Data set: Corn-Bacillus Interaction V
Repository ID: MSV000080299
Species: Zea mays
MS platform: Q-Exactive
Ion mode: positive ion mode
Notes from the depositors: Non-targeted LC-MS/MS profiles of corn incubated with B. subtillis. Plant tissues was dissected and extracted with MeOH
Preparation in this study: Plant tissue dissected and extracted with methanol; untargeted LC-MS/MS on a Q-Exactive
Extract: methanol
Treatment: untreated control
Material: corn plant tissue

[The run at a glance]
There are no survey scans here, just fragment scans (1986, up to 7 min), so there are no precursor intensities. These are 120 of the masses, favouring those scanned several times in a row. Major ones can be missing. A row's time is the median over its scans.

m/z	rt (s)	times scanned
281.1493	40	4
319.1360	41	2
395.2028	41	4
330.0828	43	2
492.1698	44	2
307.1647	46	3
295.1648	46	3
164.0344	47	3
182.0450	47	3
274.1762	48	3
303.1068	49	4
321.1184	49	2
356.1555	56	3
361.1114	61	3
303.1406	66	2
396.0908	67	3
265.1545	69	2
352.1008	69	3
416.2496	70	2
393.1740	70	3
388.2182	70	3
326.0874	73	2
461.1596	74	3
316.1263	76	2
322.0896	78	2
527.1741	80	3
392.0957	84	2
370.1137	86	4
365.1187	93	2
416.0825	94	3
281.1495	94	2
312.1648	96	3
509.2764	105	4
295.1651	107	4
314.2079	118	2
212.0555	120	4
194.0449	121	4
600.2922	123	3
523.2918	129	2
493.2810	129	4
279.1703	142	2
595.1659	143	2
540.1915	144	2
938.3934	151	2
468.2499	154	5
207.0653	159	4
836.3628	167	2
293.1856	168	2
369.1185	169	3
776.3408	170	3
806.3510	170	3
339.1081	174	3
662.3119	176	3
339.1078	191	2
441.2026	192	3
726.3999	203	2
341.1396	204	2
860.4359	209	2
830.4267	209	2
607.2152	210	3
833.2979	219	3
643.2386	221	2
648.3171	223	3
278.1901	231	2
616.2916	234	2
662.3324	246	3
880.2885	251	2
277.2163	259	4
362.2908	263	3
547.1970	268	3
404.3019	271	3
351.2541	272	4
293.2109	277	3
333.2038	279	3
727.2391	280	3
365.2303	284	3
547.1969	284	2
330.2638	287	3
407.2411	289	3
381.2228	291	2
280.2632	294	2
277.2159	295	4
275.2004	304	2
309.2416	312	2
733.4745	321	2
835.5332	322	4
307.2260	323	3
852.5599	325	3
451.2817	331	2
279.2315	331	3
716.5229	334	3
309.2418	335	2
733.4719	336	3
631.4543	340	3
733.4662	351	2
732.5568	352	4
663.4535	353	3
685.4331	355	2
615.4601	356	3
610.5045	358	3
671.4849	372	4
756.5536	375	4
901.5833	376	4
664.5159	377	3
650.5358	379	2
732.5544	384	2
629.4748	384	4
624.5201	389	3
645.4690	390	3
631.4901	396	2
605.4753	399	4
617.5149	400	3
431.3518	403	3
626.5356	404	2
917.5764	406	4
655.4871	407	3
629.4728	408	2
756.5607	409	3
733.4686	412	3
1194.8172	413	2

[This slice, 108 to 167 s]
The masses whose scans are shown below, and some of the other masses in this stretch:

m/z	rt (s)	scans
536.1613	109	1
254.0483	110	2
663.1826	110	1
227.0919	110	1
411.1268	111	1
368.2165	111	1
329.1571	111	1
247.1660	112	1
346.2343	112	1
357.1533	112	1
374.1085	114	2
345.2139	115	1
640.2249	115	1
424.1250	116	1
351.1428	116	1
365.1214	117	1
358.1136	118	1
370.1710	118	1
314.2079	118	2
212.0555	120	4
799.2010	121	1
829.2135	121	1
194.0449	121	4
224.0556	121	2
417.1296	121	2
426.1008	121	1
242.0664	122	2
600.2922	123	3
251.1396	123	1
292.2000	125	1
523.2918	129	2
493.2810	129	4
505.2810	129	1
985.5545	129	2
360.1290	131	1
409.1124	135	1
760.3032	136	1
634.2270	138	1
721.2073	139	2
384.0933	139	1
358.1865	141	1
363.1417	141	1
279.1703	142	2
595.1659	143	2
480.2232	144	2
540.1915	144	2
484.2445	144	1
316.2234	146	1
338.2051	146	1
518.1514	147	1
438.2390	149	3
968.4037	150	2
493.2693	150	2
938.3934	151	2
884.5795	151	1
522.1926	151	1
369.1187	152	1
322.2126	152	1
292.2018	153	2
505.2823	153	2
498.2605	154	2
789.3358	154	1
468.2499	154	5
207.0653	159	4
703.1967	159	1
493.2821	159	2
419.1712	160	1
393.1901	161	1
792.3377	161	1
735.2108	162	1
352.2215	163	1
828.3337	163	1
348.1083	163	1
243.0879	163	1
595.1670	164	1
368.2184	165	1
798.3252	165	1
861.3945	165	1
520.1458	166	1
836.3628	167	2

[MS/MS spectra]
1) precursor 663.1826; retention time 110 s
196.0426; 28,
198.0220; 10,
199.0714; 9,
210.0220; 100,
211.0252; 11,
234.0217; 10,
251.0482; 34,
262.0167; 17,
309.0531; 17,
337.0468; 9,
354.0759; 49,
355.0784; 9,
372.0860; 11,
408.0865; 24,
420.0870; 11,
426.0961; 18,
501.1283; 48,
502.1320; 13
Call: Tentative composition C25H35N4O15S+. Confidence 0.81.
Assigned peaks: 196.0426: C9H10NO2S+; 198.0220: C8H8NO3S+; 199.0714: C8H11N2O4+; 210.0220: C9H8NO3S+; 426.0961: C17H20N3O8S+; 501.1283: C19H25N4O10S+ (C6H10O5 lost)

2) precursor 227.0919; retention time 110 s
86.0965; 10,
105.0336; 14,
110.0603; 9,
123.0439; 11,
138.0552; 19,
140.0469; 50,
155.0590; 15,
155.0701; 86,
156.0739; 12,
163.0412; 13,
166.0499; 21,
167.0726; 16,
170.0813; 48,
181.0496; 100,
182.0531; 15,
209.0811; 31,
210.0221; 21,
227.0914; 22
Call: Ion C11H15O5+, likely [M+H]+ of C11H14O5; structure open. Confidence 0.88.
Assigned peaks: 105.0336: C7H5O+ (C4H10O4 lost); 123.0439: C7H7O2+ (C4H8O3 lost); 140.0469: C7H8O3+•; 155.0701: C8H11O3+ (C3H4O2 lost); 181.0496: C9H9O4+ (C2H6O lost); 209.0811: C11H13O4+ (H2O lost); 227.0914: C11H15O5+ (precursor)
Possible structures for C11H14O5 [M+H]+ (probability): 0.15 COc1cc(C(=O)CCO)cc(OC)c1O; 0.85 none of these

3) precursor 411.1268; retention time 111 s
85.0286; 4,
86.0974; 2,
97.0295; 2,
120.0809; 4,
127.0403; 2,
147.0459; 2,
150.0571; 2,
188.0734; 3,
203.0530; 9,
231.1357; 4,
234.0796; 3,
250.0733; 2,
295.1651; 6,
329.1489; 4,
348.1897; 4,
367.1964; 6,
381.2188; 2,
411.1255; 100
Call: Low-mass fragments fit 120.0809 C8H10N+, 97.0295 C5H5O2+, 86.0974 C5H12N+, 85.0286 C4H5O2+. Possible markers: 120.0809 (phenylalanine immonium), 86.0974 (leucine or isoleucine immonium).

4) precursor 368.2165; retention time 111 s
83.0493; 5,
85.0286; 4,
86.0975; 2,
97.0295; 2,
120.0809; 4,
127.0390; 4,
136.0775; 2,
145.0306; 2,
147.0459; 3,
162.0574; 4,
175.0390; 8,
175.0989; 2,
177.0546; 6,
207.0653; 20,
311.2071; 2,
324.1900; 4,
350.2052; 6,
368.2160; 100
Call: Ion C16H31N3NaO5+, likely [M+Na]+ of C16H31N3O5; structure open. Another ion of the same compound would help confirm this. Confidence 0.84.
Assigned peaks: 83.0493: C5H7O+; 85.0286: C4H5O2+; 86.0975: C5H12N+; 97.0295: C5H5O2+; 120.0809: C8H10N+; 127.0390: C6H7O3+; 175.0390: C10H7O3+; 175.0989: C11H13NO+•; 177.0546: C10H9O3+; 350.2052: C16H29N3NaO4+ (H2O lost); 368.2160: C16H31N3NaO5+ (precursor)

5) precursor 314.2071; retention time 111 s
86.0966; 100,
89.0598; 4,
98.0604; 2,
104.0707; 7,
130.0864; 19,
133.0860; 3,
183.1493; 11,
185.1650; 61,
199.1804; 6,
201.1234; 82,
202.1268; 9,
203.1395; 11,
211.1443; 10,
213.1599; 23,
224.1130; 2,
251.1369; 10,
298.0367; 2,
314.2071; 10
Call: Ion C15H28N3O4+, likely [M+H]+ of C15H27N3O4; structure open. Confidence 0.78.
Assigned peaks: 86.0966: C5H12N+; 104.0707: C4H10NO2+; 130.0864: C6H12NO2+ (C9H16N2O2 lost); 183.1493: C10H19N2O+ (C5H9NO3 lost); 185.1650: C10H21N2O+ (C5H7NO3 lost); 199.1804: C11H23N2O+ (C4H5NO3 lost); 201.1234: C9H17N2O3+ (C6H11NO lost); 203.1395: C9H19N2O3+ (C6H9NO lost); 211.1443: C11H19N2O2+ (C4H9NO2 lost); 213.1599: C11H21N2O2+ (C4H7NO2 lost); 314.2071: C15H28N3O4+ (precursor)

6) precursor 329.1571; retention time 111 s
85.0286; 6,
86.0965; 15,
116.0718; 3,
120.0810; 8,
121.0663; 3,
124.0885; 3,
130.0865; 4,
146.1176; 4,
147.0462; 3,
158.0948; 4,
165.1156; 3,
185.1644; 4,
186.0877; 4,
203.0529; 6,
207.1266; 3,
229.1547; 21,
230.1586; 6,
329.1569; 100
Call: Low-mass fragments fit 120.0810 C8H10N+, 86.0965 C5H12N+, 85.0286 C4H5O2+. Possible markers: 120.0810 (phenylalanine immonium), 86.0965 (leucine or isoleucine immonium).

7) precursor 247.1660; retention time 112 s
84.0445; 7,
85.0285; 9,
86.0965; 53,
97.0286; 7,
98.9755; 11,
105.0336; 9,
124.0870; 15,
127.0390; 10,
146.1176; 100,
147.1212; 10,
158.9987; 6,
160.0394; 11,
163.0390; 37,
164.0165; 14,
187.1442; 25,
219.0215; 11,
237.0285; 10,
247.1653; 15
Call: Tentative composition C11H23N2O4+. Confidence 0.59.
Assigned peaks: 84.0445: C4H6NO+ (C7H17NO3 lost); 85.0285: C4H5O2+ (C7H18N2O2 lost); 86.0965: C5H12N+ (C6H11NO4 lost); 97.0286: C5H5O2+; 105.0336: C7H5O+; 127.0390: C6H7O3+; 146.1176: C7H16NO2+ (C4H7NO2 lost); 187.1442: C9H19N2O2+ (C2H4O2 lost); 247.1653: C11H23N2O4+ (precursor)

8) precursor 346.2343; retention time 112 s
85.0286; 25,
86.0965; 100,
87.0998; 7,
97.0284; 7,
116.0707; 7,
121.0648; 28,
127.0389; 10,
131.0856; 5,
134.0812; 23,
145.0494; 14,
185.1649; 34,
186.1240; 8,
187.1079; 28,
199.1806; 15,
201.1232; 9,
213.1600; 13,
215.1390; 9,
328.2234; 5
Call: Elutes with scan 4, and together they fit one molecule, C16H31N3O5, as [M+Na]+ there and [M+H]+ here. That would make the ion C16H32N3O5+.
Assigned peaks: 85.0286: C4H5O2+; 86.0965: C5H12N+; 97.0284: C5H5O2+; 116.0707: C5H10NO2+; 121.0648: C8H9O+; 127.0389: C6H7O3+; 131.0856: C10H11+; 134.0812: C5H12NO3+; 145.0494: C6H9O4+; 185.1649: C10H21N2O+ (C6H11NO4 lost); 186.1240: C8H16N3O2+ (C8H16O3 lost); 187.1079: C8H15N2O3+ (C8H17NO2 lost); 199.1806: C11H23N2O+ (C5H9NO4 lost); 201.1232: C9H17N2O3+ (C7H15NO2 lost); 213.1600: C11H21N2O2+ (C5H11NO3 lost); 215.1390: C10H19N2O3+ (C6H13NO2 lost); 328.2234: C16H30N3O4+ (H2O lost)

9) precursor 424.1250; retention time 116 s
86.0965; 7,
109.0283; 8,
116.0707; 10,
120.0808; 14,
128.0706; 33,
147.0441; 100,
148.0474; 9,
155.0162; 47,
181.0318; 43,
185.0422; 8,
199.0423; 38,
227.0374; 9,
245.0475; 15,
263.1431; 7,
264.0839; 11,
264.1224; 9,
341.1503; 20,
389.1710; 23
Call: Low-mass fragments fit 120.0808 C8H10N+, 116.0707 C5H10NO2+, 86.0965 C5H12N+.

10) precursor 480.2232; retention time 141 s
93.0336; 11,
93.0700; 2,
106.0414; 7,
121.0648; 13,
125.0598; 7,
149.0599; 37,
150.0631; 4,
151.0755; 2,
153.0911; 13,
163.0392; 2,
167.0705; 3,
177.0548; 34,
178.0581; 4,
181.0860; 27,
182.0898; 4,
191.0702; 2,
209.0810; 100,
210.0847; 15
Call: Ion C24H34NO9+, likely [M+NH4]+ of C24H30O9; structure open. Confidence 0.96.
Assigned peaks: 93.0336: C6H5O+; 121.0648: C8H9O+; 125.0598: C7H9O2+; 149.0599: C9H9O2+; 153.0911: C9H13O2+; 177.0548: C10H9O3+; 181.0860: C10H13O3+; 209.0810: C11H13O4+

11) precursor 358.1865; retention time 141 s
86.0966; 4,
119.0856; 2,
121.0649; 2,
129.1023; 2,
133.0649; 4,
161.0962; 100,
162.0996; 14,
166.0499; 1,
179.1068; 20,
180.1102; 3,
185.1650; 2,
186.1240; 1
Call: Ion C17H28NO7+, likely [M+NH4]+ of C17H24O7; structure open. Confidence 0.92.
Assigned peaks: 161.0962: C11H13O+ (C6H15NO6 lost); 179.1068: C11H15O2+ (C6H13NO5 lost)

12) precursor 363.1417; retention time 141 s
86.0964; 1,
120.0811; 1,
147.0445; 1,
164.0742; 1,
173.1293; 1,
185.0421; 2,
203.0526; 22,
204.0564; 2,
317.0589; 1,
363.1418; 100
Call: Comes out with scan 11, and together they fit one molecule, C17H24O7, as [M+NH4]+ there and [M+Na]+ here. The ion is then C17H24NaO7+.
Assigned peaks: 147.0445: C9H7O2+; 185.0421: C6H10NaO5+ (C11H14O2 lost); 203.0526: C6H12NaO6+ (C11H12O lost); 363.1418: C17H24NaO7+ (precursor)

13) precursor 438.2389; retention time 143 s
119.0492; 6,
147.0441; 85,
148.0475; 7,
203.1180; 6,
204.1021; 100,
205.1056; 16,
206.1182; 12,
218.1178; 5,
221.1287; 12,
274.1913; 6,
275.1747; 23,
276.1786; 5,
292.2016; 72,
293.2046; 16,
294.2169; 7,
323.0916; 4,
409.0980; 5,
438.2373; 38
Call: Level 3: C25H31N3O4 | [M+H]+ | Dicoumaroyl Spermidine or isomer | C(CNCCCCNC(=O)C=Cc1ccc(O)cc1)CNC(=O)C=Cc1ccc(O)cc1.
Assigned peaks: 119.0492: C8H7O+; 147.0441: C9H7O2+; 203.1180: C12H15N2O+; 204.1021: C12H14NO2+; 221.1287: C12H17N2O2+; 274.1913: C16H24N3O+ (C9H8O3 lost); 275.1747: C16H23N2O2+ (C9H9NO2 lost); 292.2016: C16H26N3O2+ (C9H6O2 lost); 438.2373: C25H32N3O4+ (precursor)

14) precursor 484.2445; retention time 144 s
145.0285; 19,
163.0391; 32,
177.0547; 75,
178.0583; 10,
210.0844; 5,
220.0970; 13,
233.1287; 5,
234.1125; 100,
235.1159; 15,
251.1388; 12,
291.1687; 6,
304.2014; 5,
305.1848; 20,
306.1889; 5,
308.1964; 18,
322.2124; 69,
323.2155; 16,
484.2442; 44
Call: Ion formula C26H34N3O6+; adduct and structure open. Confidence 1.00.
Assigned peaks: 145.0285: C9H5O2+; 163.0391: C9H7O3+; 177.0547: C10H9O3+; 220.0970: C12H14NO3+; 233.1287: C13H17N2O2+; 234.1125: C13H16NO3+; 251.1388: C13H19N2O3+; 291.1687: C16H23N2O3+ (C10H11NO3 lost); 304.2014: C17H26N3O2+ (C9H8O4 lost); 305.1848: C17H25N2O3+ (C9H9NO3 lost); 308.1964: C16H26N3O3+ (C10H8O3 lost); 322.2124: C17H28N3O3+ (C9H6O3 lost); 484.2442: C26H34N3O6+ (precursor)

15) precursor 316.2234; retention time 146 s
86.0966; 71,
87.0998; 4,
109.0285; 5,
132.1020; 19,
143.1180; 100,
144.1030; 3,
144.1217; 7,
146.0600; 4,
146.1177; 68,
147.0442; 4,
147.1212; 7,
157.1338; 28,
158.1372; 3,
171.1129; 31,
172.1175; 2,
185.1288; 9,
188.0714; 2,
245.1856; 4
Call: Ion C15H30N3O4+, likely [M+H]+ of C15H29N3O4; structure open. Confidence 0.97.
Assigned peaks: 86.0966: C5H12N+; 109.0285: C6H5O2+; 132.1020: C6H14NO2+ (C9H16N2O2 lost); 143.1180: C7H15N2O+ (C8H15NO3 lost); 146.0600: C9H8NO+; 146.1177: C7H16NO2+ (C8H14N2O2 lost); 157.1338: C8H17N2O+ (C7H13NO3 lost); 171.1129: C8H15N2O2+ (C7H15NO2 lost); 185.1288: C9H17N2O2+ (C6H13NO2 lost); 245.1856: C12H25N2O3+ (C3H5NO lost)

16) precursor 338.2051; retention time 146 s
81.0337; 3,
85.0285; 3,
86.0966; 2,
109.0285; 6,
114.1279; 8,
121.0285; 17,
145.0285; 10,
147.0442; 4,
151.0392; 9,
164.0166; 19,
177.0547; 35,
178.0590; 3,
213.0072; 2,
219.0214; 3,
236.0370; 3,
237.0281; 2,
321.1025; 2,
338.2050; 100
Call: Appears at about the same time as scan 15, and the two masses fit one molecule, C15H29N3O4, as [M+H]+ there and [M+Na]+ here. The ion is then C15H29N3NaO4+.
Assigned peaks: 81.0337: C5H5O+; 85.0285: C4H5O2+; 86.0966: C5H12N+; 109.0285: C6H5O2+; 114.1279: C7H16N+; 121.0285: C7H5O2+; 145.0285: C9H5O2+; 147.0442: C9H7O2+; 151.0392: C8H7O3+; 177.0547: C10H9O3+; 338.2050: C15H29N3NaO4+ (precursor)

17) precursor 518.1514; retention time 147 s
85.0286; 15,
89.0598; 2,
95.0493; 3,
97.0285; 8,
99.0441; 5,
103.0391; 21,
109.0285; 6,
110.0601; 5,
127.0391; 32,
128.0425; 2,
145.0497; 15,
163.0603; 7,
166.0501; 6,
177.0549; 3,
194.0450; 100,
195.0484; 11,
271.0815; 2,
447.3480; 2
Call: Ion formula C21H28NO14+; adduct and structure open. Confidence 1.00.
Assigned peaks: 85.0286: C4H5O2+; 97.0285: C5H5O2+; 99.0441: C5H7O2+; 103.0391: C4H7O3+; 109.0285: C6H5O2+; 110.0601: C6H8NO+; 127.0391: C6H7O3+; 145.0497: C6H9O4+; 163.0603: C6H11O5+; 166.0501: C8H8NO3+; 194.0450: C9H8NO4+

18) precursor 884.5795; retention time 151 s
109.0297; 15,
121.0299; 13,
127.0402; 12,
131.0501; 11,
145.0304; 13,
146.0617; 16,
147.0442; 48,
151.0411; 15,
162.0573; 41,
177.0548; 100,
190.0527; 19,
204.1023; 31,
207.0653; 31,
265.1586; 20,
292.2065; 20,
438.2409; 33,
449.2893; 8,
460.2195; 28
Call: Unassigned.

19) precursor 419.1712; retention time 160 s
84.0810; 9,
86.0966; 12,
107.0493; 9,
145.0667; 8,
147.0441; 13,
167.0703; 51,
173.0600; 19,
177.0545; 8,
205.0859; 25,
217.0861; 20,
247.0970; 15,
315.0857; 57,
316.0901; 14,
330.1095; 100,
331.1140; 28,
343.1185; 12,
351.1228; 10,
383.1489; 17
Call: Precursor loses 2 H2O to 383.1489. Low-mass fragments fit 86.0966 C5H12N+, 84.0810 C5H10N+.

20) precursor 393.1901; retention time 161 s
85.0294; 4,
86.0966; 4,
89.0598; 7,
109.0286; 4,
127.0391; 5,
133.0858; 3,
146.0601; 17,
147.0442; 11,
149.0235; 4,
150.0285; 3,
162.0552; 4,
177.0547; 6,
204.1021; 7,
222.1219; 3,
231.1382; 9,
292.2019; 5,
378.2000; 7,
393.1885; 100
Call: Precursor loses C6H10O5 to 231.1382. Low-mass fragments fit 89.0598 C4H9O2+, 86.0966 C5H12N+, 85.0294 C4H5O2+. Possible markers: 89.0598 (polyethylene glycol unit), 86.0966 (leucine or isoleucine immonium).

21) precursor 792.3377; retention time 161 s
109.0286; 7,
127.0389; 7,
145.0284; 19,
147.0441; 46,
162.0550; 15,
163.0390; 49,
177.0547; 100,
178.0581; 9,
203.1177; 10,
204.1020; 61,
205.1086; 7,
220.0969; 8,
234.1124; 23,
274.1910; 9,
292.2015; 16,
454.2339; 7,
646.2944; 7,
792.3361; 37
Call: Ion C41H50N3O13+, likely [M+H]+ of C41H49N3O13; structure open. Confidence 0.80.
Assigned peaks: 109.0286: C6H5O2+; 127.0389: C6H7O3+; 145.0284: C9H5O2+; 147.0441: C9H7O2+; 162.0550: C9H8NO2+; 163.0390: C9H7O3+; 177.0547: C10H9O3+; 203.1177: C12H15N2O+; 204.1020: C12H14NO2+; 220.0969: C12H14NO3+; 234.1124: C13H16NO3+; 274.1910: C16H24N3O+; 292.2015: C16H26N3O2+; 454.2339: C25H32N3O5+; 792.3361: C41H50N3O13+ (precursor)

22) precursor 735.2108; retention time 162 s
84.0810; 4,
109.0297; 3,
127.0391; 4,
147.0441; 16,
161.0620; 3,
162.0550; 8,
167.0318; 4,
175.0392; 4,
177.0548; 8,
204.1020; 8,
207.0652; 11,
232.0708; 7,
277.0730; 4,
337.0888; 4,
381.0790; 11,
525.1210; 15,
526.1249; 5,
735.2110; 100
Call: Low-mass fragments fit 84.0810 C5H10N+. Possible markers: 84.0810 (lysine or pipecolate immonium).

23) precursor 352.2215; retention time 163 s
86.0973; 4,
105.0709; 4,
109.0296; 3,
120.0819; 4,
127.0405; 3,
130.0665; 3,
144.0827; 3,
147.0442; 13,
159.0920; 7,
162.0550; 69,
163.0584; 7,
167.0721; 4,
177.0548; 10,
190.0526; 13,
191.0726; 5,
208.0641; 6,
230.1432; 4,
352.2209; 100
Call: Low-mass fragments fit 105.0709 C8H9+, 86.0973 C5H12N+.

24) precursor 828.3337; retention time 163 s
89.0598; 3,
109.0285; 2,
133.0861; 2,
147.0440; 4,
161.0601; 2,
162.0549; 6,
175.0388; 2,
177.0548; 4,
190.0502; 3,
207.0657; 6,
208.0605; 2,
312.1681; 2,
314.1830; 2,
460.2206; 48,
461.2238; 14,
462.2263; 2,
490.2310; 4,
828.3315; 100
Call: Ion C42H51N3NaO13+, likely [M+Na]+ of C42H51N3O13; structure open. Another ion of the same compound would help confirm this. Confidence 0.84.
Assigned peaks: 89.0598: C4H9O2+; 147.0440: C9H7O2+; 162.0549: C9H8NO2+; 177.0548: C10H9O3+; 190.0502: C10H8NO3+; 207.0657: C11H11O4+; 828.3315: C42H51N3NaO13+ (precursor)

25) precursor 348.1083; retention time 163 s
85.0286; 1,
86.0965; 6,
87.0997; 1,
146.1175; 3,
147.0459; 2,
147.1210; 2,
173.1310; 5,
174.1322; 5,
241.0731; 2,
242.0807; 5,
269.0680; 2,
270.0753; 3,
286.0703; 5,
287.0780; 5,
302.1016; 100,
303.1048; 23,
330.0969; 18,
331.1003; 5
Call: Ion formula C17H18NO7+; adduct and structure open. A better scan would help confirm this. Confidence 0.95.
Assigned peaks: 86.0965: C5H12N+; 242.0807: C14H12NO3+ (C3H6O4 lost); 286.0703: C15H12NO5+ (C2H6O2 lost); 302.1016: C16H16NO5+ (CH2O2 lost); 330.0969: C17H16NO6+ (H2O lost)

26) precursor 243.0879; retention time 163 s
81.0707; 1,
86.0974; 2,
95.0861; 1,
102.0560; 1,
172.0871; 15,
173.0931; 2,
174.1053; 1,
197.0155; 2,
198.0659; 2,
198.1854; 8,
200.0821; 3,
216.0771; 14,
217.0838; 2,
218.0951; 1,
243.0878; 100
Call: Likely lumichrome, Cc1cc2nc3[nH]c(=O)[nH]c(=O)c3nc2cc1C (C12H10N4O2, [M+H]+). Confidence 0.89.
Assigned peaks: 172.0871: C10H10N3+ (C2HNO2 lost); 198.0659: C11H8N3O+ (CH3NO lost); 200.0821: C11H10N3O+ (HNCO lost); 216.0771: C11H10N3O2+ (HCN lost); 217.0838: C11H11N3O2+•; 243.0878: C12H11N4O2+ (precursor)
Possible structures for C12H10N4O2 [M+H]+ (probability): 0.89 lumichrome, Cc1cc2nc3[nH]c(=O)[nH]c(=O)c3nc2cc1C; 0.11 none of these

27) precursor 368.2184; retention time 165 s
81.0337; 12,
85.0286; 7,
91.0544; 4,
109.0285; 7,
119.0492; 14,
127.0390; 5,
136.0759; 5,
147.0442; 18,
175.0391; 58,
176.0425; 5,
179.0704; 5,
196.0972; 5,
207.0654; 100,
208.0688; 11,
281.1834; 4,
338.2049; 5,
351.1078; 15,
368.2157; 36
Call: Low-mass fragments fit 85.0286 C4H5O2+. Ranked ion formulas (unconfirmed): C18H30N3O5+, score 0.17.

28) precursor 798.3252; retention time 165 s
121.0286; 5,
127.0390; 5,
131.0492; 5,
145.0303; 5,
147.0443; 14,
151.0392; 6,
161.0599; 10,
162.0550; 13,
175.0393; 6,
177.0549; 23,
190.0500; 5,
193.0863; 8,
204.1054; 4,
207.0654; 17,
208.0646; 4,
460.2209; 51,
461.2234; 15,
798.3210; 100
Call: Ion C41H49N3NaO12+, likely [M+Na]+ of C41H49N3O12; structure open. Another ion of the same compound would help confirm this. Confidence 0.74.
Assigned peaks: 121.0286: C7H5O2+; 127.0390: C6H7O3+; 131.0492: C9H7O+; 147.0443: C9H7O2+; 151.0392: C8H7O3+; 161.0599: C10H9O2+; 162.0550: C9H8NO2+; 175.0393: C10H7O3+; 177.0549: C10H9O3+; 190.0500: C10H8NO3+; 193.0863: C11H13O3+; 207.0654: C11H11O4+; 798.3210: C41H49N3NaO12+ (precursor)

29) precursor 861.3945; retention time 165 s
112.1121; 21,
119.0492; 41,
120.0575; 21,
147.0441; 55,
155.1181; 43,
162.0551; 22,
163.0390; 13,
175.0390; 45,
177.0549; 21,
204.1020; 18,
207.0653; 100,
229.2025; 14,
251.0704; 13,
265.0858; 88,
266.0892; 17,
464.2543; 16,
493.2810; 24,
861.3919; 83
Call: Low-mass fragments fit 112.1121 C7H14N+.

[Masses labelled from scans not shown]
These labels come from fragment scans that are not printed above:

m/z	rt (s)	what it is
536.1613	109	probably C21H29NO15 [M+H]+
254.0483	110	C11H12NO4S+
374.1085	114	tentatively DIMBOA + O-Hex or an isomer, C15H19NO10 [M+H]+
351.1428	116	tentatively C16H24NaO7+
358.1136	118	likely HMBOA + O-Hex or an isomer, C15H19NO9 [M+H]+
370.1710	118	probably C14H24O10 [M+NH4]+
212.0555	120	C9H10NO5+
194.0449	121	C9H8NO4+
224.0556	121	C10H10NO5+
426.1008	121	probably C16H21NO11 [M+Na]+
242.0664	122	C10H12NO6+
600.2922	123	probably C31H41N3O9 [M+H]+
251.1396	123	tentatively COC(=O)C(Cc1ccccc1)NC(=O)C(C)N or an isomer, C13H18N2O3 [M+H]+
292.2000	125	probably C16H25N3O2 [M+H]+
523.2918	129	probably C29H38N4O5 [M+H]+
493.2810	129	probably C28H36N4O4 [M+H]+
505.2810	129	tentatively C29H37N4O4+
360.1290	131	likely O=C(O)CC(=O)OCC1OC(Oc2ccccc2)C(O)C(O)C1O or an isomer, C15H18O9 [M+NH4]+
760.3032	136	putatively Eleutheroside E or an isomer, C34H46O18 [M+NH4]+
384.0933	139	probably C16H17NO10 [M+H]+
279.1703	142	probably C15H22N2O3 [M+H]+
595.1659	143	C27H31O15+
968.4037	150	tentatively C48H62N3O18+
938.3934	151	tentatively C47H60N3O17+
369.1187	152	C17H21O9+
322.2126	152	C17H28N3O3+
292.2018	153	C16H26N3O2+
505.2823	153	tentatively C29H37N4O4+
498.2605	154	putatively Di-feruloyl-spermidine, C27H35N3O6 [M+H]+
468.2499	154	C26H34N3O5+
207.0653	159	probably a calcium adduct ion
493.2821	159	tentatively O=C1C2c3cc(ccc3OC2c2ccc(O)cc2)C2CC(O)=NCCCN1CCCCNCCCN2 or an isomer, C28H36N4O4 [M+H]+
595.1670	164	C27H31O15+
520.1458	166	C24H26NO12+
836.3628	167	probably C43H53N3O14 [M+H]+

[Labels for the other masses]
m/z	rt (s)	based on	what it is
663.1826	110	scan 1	tentatively C25H35N4O15S+
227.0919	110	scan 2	probably C11H14O5 [M+H]+
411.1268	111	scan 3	unknown
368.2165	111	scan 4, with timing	probably [M+Na]+ of the molecule that gives 346.2343 (C16H31N3O5)
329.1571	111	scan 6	unknown
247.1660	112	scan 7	tentatively C11H23N2O4+
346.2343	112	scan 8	probably C16H31N3O5 [M+H]+
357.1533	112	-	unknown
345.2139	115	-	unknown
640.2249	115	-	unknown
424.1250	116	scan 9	unknown
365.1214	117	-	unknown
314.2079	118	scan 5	probably C15H27N3O4 [M+H]+
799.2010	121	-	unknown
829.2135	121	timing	probably [2M+Na]+ of the molecule that gives 426.1008 (C16H21NO11)
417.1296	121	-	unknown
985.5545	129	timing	probably [2M+H]+ of the molecule that gives 493.2810 (C28H36N4O4)
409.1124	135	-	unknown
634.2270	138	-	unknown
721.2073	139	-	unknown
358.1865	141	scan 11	probably C17H24O7 [M+NH4]+
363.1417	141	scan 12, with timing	probably [M+Na]+ of the molecule that gives 358.1865 (C17H24O7)
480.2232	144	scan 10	probably C24H30O9 [M+NH4]+
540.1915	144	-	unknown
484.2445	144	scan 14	C26H34N3O6+
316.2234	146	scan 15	probably C15H29N3O4 [M+H]+
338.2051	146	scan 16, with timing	probably [M+Na]+ of the molecule that gives 316.2234 (C15H29N3O4)
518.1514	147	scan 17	C21H28NO14+
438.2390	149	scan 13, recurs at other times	tentatively Dicoumaroyl Spermidine or an isomer, C25H31N3O4 [M+H]+ (perhaps background, or a peak's tail)
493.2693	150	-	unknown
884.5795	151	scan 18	unknown
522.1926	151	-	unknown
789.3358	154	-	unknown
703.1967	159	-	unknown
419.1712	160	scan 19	unknown
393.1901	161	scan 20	unknown
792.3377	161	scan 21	probably C41H49N3O13 [M+H]+
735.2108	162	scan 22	unknown
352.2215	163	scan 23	unknown
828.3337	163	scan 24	probably C42H51N3O13 [M+Na]+
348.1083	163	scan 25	probably C17H18NO7+
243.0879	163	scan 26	likely lumichrome, C12H10N4O2 [M+H]+
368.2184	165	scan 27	unknown
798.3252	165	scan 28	probably C41H49N3O12 [M+Na]+
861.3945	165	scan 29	unknown

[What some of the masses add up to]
- At 112 s, 2 masses probably come from one molecule, C16H31N3O5: 346.2343 [M+H]+ and 368.2165 [M+Na]+.
- At 121 s, 2 masses probably come from one molecule, C16H21NO11: 426.1008 [M+Na]+ and 829.2135 [2M+Na]+.
- At 129 s, 2 masses probably come from one molecule, C28H36N4O4: 493.2810 [M+H]+ and 985.5545 [2M+H]+.
- At 141 s, 2 masses probably come from one molecule, C17H24O7: 358.1865 [M+NH4]+ and 363.1417 [M+Na]+.
- At 146 s, 2 masses probably come from one molecule, C15H29N3O4: 316.2234 [M+H]+ and 338.2051 [M+Na]+.